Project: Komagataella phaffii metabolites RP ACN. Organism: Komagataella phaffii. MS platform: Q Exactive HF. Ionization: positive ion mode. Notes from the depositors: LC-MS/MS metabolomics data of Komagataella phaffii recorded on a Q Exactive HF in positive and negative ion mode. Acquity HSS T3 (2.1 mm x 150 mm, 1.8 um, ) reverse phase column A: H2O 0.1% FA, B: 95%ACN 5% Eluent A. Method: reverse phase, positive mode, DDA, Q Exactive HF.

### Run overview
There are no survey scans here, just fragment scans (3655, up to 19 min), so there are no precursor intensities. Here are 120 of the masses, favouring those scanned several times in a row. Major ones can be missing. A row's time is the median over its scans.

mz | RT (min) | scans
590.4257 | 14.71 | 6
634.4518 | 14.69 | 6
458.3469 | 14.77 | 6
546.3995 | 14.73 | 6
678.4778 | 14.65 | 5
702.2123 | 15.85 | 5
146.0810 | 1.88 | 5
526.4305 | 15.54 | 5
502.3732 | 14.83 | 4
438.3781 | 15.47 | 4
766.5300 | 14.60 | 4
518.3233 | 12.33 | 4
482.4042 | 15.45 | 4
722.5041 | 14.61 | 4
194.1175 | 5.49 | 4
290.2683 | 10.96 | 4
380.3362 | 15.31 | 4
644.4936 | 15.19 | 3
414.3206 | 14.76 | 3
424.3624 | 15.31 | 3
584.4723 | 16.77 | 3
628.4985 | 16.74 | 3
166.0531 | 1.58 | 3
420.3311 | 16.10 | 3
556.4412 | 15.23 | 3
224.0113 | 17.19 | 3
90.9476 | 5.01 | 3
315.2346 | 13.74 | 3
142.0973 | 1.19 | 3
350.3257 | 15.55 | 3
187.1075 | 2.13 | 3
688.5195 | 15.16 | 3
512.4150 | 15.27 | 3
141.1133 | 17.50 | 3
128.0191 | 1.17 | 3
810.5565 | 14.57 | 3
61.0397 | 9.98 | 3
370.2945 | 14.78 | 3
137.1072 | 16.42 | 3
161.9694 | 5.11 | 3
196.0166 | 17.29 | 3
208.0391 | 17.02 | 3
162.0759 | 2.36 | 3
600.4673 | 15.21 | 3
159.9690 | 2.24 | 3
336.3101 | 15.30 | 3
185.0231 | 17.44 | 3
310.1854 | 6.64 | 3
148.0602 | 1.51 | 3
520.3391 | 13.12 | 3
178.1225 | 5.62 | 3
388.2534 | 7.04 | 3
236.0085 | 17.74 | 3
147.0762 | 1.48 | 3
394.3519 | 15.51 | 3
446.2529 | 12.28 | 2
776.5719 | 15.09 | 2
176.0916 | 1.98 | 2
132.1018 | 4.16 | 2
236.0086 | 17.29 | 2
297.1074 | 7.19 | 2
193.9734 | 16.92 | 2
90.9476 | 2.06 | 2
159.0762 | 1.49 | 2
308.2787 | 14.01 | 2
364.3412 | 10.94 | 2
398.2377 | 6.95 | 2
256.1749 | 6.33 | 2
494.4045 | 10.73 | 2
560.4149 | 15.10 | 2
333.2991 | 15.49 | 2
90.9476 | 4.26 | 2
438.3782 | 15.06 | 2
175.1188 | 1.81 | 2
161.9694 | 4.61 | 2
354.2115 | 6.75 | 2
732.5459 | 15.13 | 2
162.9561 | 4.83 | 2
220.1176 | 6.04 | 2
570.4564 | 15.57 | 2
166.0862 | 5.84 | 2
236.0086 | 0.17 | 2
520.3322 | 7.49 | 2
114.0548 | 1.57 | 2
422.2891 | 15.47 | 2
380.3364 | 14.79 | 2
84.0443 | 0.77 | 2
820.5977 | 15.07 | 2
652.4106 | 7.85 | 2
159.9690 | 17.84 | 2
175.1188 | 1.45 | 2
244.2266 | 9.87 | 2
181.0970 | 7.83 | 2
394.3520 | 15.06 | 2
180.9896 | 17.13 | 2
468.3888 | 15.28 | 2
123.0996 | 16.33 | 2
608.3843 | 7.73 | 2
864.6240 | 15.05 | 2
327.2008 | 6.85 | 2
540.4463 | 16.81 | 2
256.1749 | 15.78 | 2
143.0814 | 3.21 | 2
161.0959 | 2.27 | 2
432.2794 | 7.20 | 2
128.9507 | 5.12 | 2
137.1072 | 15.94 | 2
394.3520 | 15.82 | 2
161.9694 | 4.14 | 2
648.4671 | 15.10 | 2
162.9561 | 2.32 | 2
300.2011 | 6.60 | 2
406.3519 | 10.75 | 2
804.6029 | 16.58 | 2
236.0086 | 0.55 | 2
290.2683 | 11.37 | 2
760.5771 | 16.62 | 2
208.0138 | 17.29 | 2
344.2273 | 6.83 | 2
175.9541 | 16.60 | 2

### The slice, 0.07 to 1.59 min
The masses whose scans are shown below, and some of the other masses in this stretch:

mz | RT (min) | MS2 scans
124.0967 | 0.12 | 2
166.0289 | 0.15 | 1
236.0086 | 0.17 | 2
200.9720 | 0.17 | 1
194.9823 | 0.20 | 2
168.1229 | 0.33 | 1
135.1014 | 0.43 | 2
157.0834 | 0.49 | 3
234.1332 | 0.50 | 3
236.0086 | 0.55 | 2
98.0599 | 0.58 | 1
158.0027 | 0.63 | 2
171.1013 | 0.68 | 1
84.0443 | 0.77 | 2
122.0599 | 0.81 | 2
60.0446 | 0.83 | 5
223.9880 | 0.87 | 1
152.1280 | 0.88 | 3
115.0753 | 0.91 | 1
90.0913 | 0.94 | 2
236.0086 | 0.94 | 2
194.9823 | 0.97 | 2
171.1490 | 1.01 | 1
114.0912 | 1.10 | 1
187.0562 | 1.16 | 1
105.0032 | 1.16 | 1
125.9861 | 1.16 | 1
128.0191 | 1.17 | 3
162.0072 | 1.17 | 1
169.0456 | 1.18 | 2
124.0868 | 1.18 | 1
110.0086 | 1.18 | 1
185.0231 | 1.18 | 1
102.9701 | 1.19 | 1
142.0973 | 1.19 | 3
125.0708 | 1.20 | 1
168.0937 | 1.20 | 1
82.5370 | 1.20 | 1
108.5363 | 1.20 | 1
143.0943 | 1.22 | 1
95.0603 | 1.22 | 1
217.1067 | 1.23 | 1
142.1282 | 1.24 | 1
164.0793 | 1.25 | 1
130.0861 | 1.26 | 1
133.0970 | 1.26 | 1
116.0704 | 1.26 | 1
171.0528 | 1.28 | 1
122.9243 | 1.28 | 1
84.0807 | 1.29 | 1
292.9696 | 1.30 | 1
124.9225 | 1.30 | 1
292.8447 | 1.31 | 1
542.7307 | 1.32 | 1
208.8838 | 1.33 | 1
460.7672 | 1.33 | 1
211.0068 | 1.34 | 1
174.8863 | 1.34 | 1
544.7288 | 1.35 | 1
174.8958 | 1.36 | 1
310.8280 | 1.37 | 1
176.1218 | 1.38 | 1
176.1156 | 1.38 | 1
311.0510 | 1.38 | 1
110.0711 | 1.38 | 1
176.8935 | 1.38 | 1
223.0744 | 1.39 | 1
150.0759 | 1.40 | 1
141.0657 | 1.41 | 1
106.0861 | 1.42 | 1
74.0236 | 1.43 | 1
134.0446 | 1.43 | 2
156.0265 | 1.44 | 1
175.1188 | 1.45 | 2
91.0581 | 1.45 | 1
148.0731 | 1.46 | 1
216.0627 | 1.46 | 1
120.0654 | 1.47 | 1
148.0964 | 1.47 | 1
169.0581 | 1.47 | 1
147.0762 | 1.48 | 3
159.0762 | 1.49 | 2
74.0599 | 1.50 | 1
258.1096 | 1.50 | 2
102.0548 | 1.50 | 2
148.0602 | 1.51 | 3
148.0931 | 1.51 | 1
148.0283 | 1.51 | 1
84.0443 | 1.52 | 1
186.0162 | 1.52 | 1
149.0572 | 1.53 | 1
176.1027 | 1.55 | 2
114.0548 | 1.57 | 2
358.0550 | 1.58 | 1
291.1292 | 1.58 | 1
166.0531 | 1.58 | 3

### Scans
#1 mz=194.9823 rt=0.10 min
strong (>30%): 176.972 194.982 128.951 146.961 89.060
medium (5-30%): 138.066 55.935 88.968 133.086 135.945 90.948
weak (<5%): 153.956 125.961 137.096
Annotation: Reads as inorganic or metal-containing ion.

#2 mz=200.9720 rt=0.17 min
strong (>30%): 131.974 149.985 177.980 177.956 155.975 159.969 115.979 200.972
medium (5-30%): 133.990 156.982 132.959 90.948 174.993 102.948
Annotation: Reads as inorganic or metal-containing ion.

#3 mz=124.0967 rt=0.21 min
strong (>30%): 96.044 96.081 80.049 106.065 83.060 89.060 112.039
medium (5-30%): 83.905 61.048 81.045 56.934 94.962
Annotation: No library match. Formula: undetermined. Neutral losses: H2O + NH3 to 89.060.

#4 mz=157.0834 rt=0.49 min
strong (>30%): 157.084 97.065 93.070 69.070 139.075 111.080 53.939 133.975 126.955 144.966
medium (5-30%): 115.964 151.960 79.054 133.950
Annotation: Ion formula C6H14NaO3+; adduct and structure open. Another ion of the same compound would help confirm this.

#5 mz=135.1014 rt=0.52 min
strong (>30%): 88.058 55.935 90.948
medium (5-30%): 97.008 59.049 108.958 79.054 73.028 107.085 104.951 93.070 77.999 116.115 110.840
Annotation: Ion formula C6H15O3+; adduct and structure open. Another ion of the same compound would help confirm this. Much of the strong signal is not assigned to this ion.

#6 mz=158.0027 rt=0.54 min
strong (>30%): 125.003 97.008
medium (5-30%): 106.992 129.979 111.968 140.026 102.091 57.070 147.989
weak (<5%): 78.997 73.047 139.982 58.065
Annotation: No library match. Formula: undetermined.

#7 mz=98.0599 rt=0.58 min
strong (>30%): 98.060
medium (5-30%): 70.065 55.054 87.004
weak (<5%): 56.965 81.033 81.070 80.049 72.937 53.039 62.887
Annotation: Ion formula C5H8NO+; adduct and structure open.

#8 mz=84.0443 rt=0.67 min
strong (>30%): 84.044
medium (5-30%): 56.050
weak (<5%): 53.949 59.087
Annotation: C4H6NO+; most likely C4H5NO as [M+H]+. No structure assigned.
Possible structures for C4H5NO [M+H]+ (probability):
- 3-methylideneazetidin-2-one, C=C1CNC1=O 0.08
- 3-ethenylaziridin-2-one, C=CC1NC1=O 0.03
- allyl isocyanate, C=CCN=C=O 0.03
- none of these 0.86

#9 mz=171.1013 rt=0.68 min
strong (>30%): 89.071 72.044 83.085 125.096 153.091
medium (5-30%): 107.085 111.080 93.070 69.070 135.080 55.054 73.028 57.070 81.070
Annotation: C9H15O3+; most likely C9H14O3 as [M+H]+. No structure assigned.

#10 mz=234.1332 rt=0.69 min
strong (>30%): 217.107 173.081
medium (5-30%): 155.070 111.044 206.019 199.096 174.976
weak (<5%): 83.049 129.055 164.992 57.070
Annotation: Ion formula C10H20NO5+; adduct and structure open.

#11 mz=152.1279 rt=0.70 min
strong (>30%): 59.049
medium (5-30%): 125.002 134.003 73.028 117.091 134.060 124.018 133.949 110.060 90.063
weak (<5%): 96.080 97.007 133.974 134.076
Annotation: C6H18NO3+; most likely C6H14O3 as [M+NH4]+. No structure assigned. Likely class: Organooxygen compounds.
Possible structures for C6H14O3 [M+NH4]+ (probability):
- 1,1'-oxydi-2-propanol, CC(O)COCC(C)O 0.07
- Diglyme, COCCOCCOC 0.04
- none of these 0.89

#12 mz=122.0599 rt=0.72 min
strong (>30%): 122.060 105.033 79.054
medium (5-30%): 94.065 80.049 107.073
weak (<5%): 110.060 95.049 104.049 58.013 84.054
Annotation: Ion formula C7H8NO+; adduct and structure open.

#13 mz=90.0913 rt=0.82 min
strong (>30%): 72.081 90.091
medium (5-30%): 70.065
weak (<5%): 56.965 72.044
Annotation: [M+H]+ of C4H11NO; a weak lead is Dimethylethanolamine, CN(C)CCO or something close to it. Likely class: Organonitrogen compounds.
Possible structures for C4H11NO [M+H]+ (probability):
- Dimethylethanolamine, CN(C)CCO 0.45
- none of these 0.55

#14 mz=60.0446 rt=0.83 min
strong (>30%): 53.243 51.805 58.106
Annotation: Ion formula C2H6NO+; adduct and structure open. May be an in-source fragment. Much of the strong signal is not assigned to this ion.

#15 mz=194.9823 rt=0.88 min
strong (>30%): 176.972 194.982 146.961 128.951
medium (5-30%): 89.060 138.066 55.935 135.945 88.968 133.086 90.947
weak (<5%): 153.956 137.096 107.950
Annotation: Reads as inorganic or metal-containing ion.

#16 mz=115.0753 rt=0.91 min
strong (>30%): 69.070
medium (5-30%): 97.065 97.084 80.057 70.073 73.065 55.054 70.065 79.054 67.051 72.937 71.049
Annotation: C6H11O2+; most likely C6H10O2 as [M+H]+. No structure assigned. Likely class: Lactones.

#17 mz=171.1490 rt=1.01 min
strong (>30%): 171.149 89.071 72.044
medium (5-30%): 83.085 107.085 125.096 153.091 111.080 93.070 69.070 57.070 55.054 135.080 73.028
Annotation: C9H19N2O+; most likely C9H18N2O as [M+H]+. No structure assigned.
Possible structures for C9H18N2O [M+H]+ (probability):
- 3-Cyclohexyl-1,1-dimethylurea, CN(C)C(=O)NC1CCCCC1 0.35
- N,N,4,4,6-pentamethyl-5,6-dihydro-1,3-oxazin-2-amine, CC1CC(C)(C)N=C(N(C)C)O1 0.03
- none of these 0.62

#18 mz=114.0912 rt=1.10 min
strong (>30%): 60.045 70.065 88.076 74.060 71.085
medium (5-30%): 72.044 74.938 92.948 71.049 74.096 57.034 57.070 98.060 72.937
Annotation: Best ion formula, uncertain: C6H12NO+. The call may need more than this one scan.
Possible structures for C6H11NO [M+H]+ (probability):
- 2,4,5-trimethyl-2,5-dihydro-1,3-oxazole, CC1=NC(C)OC1C 0.14
- none of these 0.86

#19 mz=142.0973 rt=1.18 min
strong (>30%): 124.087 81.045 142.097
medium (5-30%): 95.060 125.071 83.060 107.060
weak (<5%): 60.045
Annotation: Neutral formula C6H11N3O ([M+H]+); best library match Histidinol, SMILES NC(CO)Cc1cnc[nH]1. Belongs to Organic nitrogen compounds > Organonitrogen compounds.

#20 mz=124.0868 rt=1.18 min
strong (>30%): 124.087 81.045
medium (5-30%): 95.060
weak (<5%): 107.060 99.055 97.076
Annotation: Ion formula C6H10N3+; adduct and structure open.

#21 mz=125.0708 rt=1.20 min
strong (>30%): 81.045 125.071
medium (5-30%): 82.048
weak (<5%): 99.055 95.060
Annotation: Ion formula C6H9N2O+; adduct and structure open.

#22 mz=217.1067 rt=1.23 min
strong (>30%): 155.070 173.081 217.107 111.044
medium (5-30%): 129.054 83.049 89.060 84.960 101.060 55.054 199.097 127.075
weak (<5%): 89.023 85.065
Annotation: Ion formula C10H17O5+; adduct and structure open.

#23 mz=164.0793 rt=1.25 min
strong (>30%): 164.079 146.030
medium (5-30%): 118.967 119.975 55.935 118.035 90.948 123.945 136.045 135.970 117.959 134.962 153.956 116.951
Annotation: Elutes with scan 19, and together they fit one molecule, C6H11N3O, as [M+H]+ there and [M+Na]+ here. That would make the ion C6H11N3NaO+.

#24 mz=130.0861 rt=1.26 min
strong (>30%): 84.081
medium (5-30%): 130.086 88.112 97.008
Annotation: C6H12NO2+; most likely C6H11NO2 as [M+H]+. No structure assigned.

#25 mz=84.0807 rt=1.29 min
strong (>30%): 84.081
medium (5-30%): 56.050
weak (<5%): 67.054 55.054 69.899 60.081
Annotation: Ion formula C5H10N+; adduct and structure open.

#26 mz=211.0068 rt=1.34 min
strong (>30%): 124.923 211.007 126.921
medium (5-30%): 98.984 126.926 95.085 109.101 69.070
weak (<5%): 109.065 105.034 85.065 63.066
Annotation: Reads as inorganic or metal-containing ion.

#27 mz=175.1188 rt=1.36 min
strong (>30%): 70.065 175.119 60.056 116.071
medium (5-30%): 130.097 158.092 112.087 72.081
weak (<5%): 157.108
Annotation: Neutral formula C6H14N4O2 ([M+H]+); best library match Arginine, SMILES N=C(N)NCCCC(N)C(=O)O. (Carboxylic acids and derivatives)

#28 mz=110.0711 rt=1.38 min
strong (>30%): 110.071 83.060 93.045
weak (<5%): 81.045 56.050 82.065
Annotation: Ion formula C5H8N3+; adduct and structure open.

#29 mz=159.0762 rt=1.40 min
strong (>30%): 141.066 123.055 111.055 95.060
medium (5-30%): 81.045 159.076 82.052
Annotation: Likely 1-(1H-imidazol-4-yl)propane-1,2,3-triol, OCC(O)C(O)c1c[nH]cn1 (C6H10N2O3, [M+H]+). Likely class: Azoles.
Possible structures for C6H10N2O3 [M+H]+ (probability):
- 1-(1H-imidazol-4-yl)propane-1,2,3-triol, OCC(O)C(O)c1c[nH]cn1 0.75
- none of these 0.25

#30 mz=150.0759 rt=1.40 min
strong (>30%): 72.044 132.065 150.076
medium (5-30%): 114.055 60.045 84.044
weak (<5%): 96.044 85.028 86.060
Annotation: C5H12NO4+; most likely C5H11NO4 as [M+H]+. No structure assigned. Likely class: Organooxygen compounds.
Possible structures for C5H11NO4 [M+H]+ (probability):
- 3-amino-5-(hydroxymethyl)oxolane-2,4-diol, NC1C(O)OC(CO)C1O 0.16
- 4-amino-4-deoxy-arabinopyranose, NC1COC(O)C(O)C1O 0.10
- 3-amino-2,4,5-trihydroxypentanal, NC(C(O)C=O)C(O)CO 0.10
- 2-amino-3,4,5-trihydroxypentanal, NC(C=O)C(O)C(O)CO 0.06
- 5-iminopentane-1,2,3,4-tetrol, N=CC(O)C(O)C(O)CO 0.04
- none of these 0.54

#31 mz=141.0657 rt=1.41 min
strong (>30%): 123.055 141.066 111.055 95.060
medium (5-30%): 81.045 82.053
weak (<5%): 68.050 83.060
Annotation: Ion formula C6H9N2O2+; adduct and structure open.

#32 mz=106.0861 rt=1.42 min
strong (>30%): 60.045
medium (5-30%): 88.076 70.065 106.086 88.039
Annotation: C4H12NO2+; most likely C4H11NO2 as [M+H]+. No structure assigned.
Possible structures for C4H11NO2 [M+H]+ (probability):
- Diethanolamine, OCCNCCO 0.13
- none of these 0.87

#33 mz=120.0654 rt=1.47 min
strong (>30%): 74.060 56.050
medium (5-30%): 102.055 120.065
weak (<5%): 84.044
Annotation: C4H10NO3+; most likely C4H9NO3 as [M+H]+. No structure assigned. Likely class: Carboxylic acids and derivatives.
Possible structures for C4H9NO3 [M+H]+ (probability):
- threonine, CC(O)C(N)C(=O)O 0.12
- none of these 0.88

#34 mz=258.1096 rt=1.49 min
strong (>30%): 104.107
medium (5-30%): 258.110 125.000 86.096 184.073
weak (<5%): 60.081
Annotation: C8H21NO6P, seen as [M]+. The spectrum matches Glycero-3-phosphocholine, C[N+](C)(C)CCOP(=O)(O)OCC(O)CO (MSI level 2). (Lipids and lipid-like molecules / Glycerophospholipids)

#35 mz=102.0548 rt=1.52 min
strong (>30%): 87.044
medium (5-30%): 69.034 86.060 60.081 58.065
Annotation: Best ion formula, uncertain: C4H8NO2+. May be an in-source fragment.

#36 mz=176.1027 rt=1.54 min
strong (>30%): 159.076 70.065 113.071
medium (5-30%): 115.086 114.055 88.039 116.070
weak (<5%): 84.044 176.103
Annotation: [M+H]+, C6H13N3O3, NC(=O)NCCCC(N)C(=O)O, Citrulline [level 2]. Belongs to Organic acids and derivatives > Carboxylic acids and derivatives.

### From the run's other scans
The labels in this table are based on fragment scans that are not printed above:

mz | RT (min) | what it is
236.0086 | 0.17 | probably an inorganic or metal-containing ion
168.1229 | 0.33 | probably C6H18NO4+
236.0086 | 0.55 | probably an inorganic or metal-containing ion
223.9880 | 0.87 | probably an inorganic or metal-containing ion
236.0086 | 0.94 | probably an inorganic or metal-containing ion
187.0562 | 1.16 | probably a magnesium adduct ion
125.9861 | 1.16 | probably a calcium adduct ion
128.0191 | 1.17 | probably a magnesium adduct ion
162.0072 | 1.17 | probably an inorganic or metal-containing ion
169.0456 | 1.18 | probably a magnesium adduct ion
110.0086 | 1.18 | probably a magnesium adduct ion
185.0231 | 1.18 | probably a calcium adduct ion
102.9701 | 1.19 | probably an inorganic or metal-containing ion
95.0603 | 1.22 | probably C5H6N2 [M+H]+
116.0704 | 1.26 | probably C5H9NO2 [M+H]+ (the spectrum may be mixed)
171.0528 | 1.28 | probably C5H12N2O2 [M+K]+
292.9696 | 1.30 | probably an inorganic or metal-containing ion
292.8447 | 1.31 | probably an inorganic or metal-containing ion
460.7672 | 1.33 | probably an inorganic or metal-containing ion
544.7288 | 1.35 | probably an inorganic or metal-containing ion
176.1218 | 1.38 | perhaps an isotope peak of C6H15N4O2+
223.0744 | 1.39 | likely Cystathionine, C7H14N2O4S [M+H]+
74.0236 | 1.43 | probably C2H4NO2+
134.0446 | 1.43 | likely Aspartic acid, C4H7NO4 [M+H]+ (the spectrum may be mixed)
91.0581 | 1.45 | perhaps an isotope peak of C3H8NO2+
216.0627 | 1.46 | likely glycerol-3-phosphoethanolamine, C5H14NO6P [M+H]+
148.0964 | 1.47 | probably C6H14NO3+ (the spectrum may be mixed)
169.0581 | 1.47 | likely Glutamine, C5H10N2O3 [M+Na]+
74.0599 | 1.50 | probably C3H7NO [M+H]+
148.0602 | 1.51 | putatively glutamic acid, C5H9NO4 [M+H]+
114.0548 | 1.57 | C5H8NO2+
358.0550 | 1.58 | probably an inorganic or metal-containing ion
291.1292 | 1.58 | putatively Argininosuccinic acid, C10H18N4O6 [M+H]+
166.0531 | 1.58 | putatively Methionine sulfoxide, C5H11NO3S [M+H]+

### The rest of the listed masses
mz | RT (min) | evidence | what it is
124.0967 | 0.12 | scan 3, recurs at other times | unknown (perhaps background, or a peak's tail)
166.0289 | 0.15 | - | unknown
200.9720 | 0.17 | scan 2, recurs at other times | probably an inorganic or metal-containing ion (perhaps background, or a peak's tail)
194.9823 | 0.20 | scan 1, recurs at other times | probably an inorganic or metal-containing ion (perhaps background, or a peak's tail)
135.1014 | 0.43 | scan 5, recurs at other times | probably C6H15O3+ (the spectrum may be mixed) (perhaps background, or a peak's tail)
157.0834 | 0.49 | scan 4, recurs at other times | probably C6H14NaO3+ (perhaps background, or a peak's tail)
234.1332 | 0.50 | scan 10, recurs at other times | C10H20NO5+ (perhaps background, or a peak's tail)
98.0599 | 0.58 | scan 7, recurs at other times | C5H8NO+ (perhaps background, or a peak's tail)
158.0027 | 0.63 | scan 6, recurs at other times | unknown (perhaps background, or a peak's tail)
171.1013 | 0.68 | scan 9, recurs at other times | probably C9H14O3 [M+H]+ (perhaps background, or a peak's tail)
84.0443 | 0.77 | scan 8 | probably C4H5NO [M+H]+
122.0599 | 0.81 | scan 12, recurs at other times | C7H8NO+ (perhaps background, or a peak's tail)
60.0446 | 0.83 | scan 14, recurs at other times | probably C2H6NO+ (the spectrum may be mixed) (perhaps background, or a peak's tail)
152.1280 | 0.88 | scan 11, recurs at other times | probably C6H14O3 [M+NH4]+ (perhaps background, or a peak's tail)
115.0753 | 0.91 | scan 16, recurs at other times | probably C6H10O2 [M+H]+ (perhaps background, or a peak's tail)
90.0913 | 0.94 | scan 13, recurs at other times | tentatively Dimethylethanolamine or an isomer, C4H11NO [M+H]+ (perhaps background, or a peak's tail)
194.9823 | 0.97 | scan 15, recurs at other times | probably an inorganic or metal-containing ion (perhaps background, or a peak's tail)
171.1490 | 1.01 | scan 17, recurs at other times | probably C9H18N2O [M+H]+ (perhaps background, or a peak's tail)
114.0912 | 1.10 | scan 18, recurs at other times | tentatively C6H12NO+ (perhaps background, or a peak's tail)
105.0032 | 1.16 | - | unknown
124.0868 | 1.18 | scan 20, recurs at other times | C6H10N3+ (perhaps background, or a peak's tail)
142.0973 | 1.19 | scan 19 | putatively Histidinol, C6H11N3O [M+H]+
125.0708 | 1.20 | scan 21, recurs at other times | C6H9N2O+ (perhaps background, or a peak's tail)
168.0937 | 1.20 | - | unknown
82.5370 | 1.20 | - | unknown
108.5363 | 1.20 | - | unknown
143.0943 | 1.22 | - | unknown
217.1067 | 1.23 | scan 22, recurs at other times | C10H17O5+ (perhaps background, or a peak's tail)
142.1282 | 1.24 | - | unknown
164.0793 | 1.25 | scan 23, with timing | probably [M+Na]+ of the molecule that gives 142.0973 (putatively Histidinol)
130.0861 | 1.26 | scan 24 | probably C6H11NO2 [M+H]+
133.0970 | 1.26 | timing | probably [M+NH4]+ of the molecule that gives 116.0704 (C5H9NO2)
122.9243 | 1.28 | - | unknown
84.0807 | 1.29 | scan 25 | C5H10N+
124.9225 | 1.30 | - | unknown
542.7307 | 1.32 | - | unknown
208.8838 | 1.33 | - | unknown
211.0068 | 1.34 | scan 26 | probably an inorganic or metal-containing ion
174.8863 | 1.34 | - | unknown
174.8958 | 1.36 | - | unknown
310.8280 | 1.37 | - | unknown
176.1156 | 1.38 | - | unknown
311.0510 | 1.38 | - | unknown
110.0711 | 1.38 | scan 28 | C5H8N3+
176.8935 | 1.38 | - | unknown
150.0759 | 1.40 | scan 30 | probably C5H11NO4 [M+H]+
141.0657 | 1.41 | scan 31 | C6H9N2O2+
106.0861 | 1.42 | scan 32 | probably C4H11NO2 [M+H]+
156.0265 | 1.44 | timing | probably [M+Na]+ of the molecule that gives 134.0446 (likely Aspartic acid)
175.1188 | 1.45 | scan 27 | putatively Arginine, C6H14N4O2 [M+H]+
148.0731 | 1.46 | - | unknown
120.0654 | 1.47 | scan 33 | probably C4H9NO3 [M+H]+
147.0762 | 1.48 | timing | probably [M+H]+ of the molecule that gives 169.0581 (likely Glutamine)
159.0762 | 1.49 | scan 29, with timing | likely 1-(1H-imidazol-4-yl)propane-1,2,3-triol, C6H10N2O3 [M+H]+, though it may just be [M+H-NH3]+ of the molecule that gives 176.1027 (putatively Citrulline)
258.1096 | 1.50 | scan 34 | putatively Glycero-3-phosphocholine, C8H21NO6P [M]+
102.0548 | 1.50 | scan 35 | tentatively C4H8NO2+
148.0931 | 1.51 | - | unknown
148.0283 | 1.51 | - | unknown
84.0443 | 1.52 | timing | probably [M+H-2H2O]+ of the molecule that gives 120.0654 (C4H9NO3)
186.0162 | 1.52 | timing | probably [M+K]+ of the molecule that gives 148.0602 (putatively glutamic acid)
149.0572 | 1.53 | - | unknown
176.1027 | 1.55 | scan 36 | putatively Citrulline, C6H13N3O3 [M+H]+

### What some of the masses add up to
- At 1.19 min, 2 masses probably come from one molecule, putatively Histidinol (C6H11N3O): 142.0973 [M+H]+ and 164.0793 [M+Na]+.
- At 1.26 min, 2 masses probably come from one molecule, C5H9NO2: 116.0704 [M+H]+ and 133.0970 [M+NH4]+.
- At 1.43 min, 2 masses probably come from one molecule, likely Aspartic acid (C4H7NO4): 134.0446 [M+H]+ and 156.0265 [M+Na]+.
- At 1.47 min, 2 masses probably come from one molecule, C4H9NO3: 120.0654 [M+H]+ and 84.0443 [M+H-2H2O]+.
- At 1.47 min, 2 masses probably come from one molecule, likely Glutamine (C5H10N2O3): 169.0581 [M+Na]+ and 147.0762 [M+H]+.
- At 1.51 min, 2 masses probably come from one molecule, putatively glutamic acid (C5H9NO4): 148.0602 [M+H]+ and 186.0162 [M+K]+.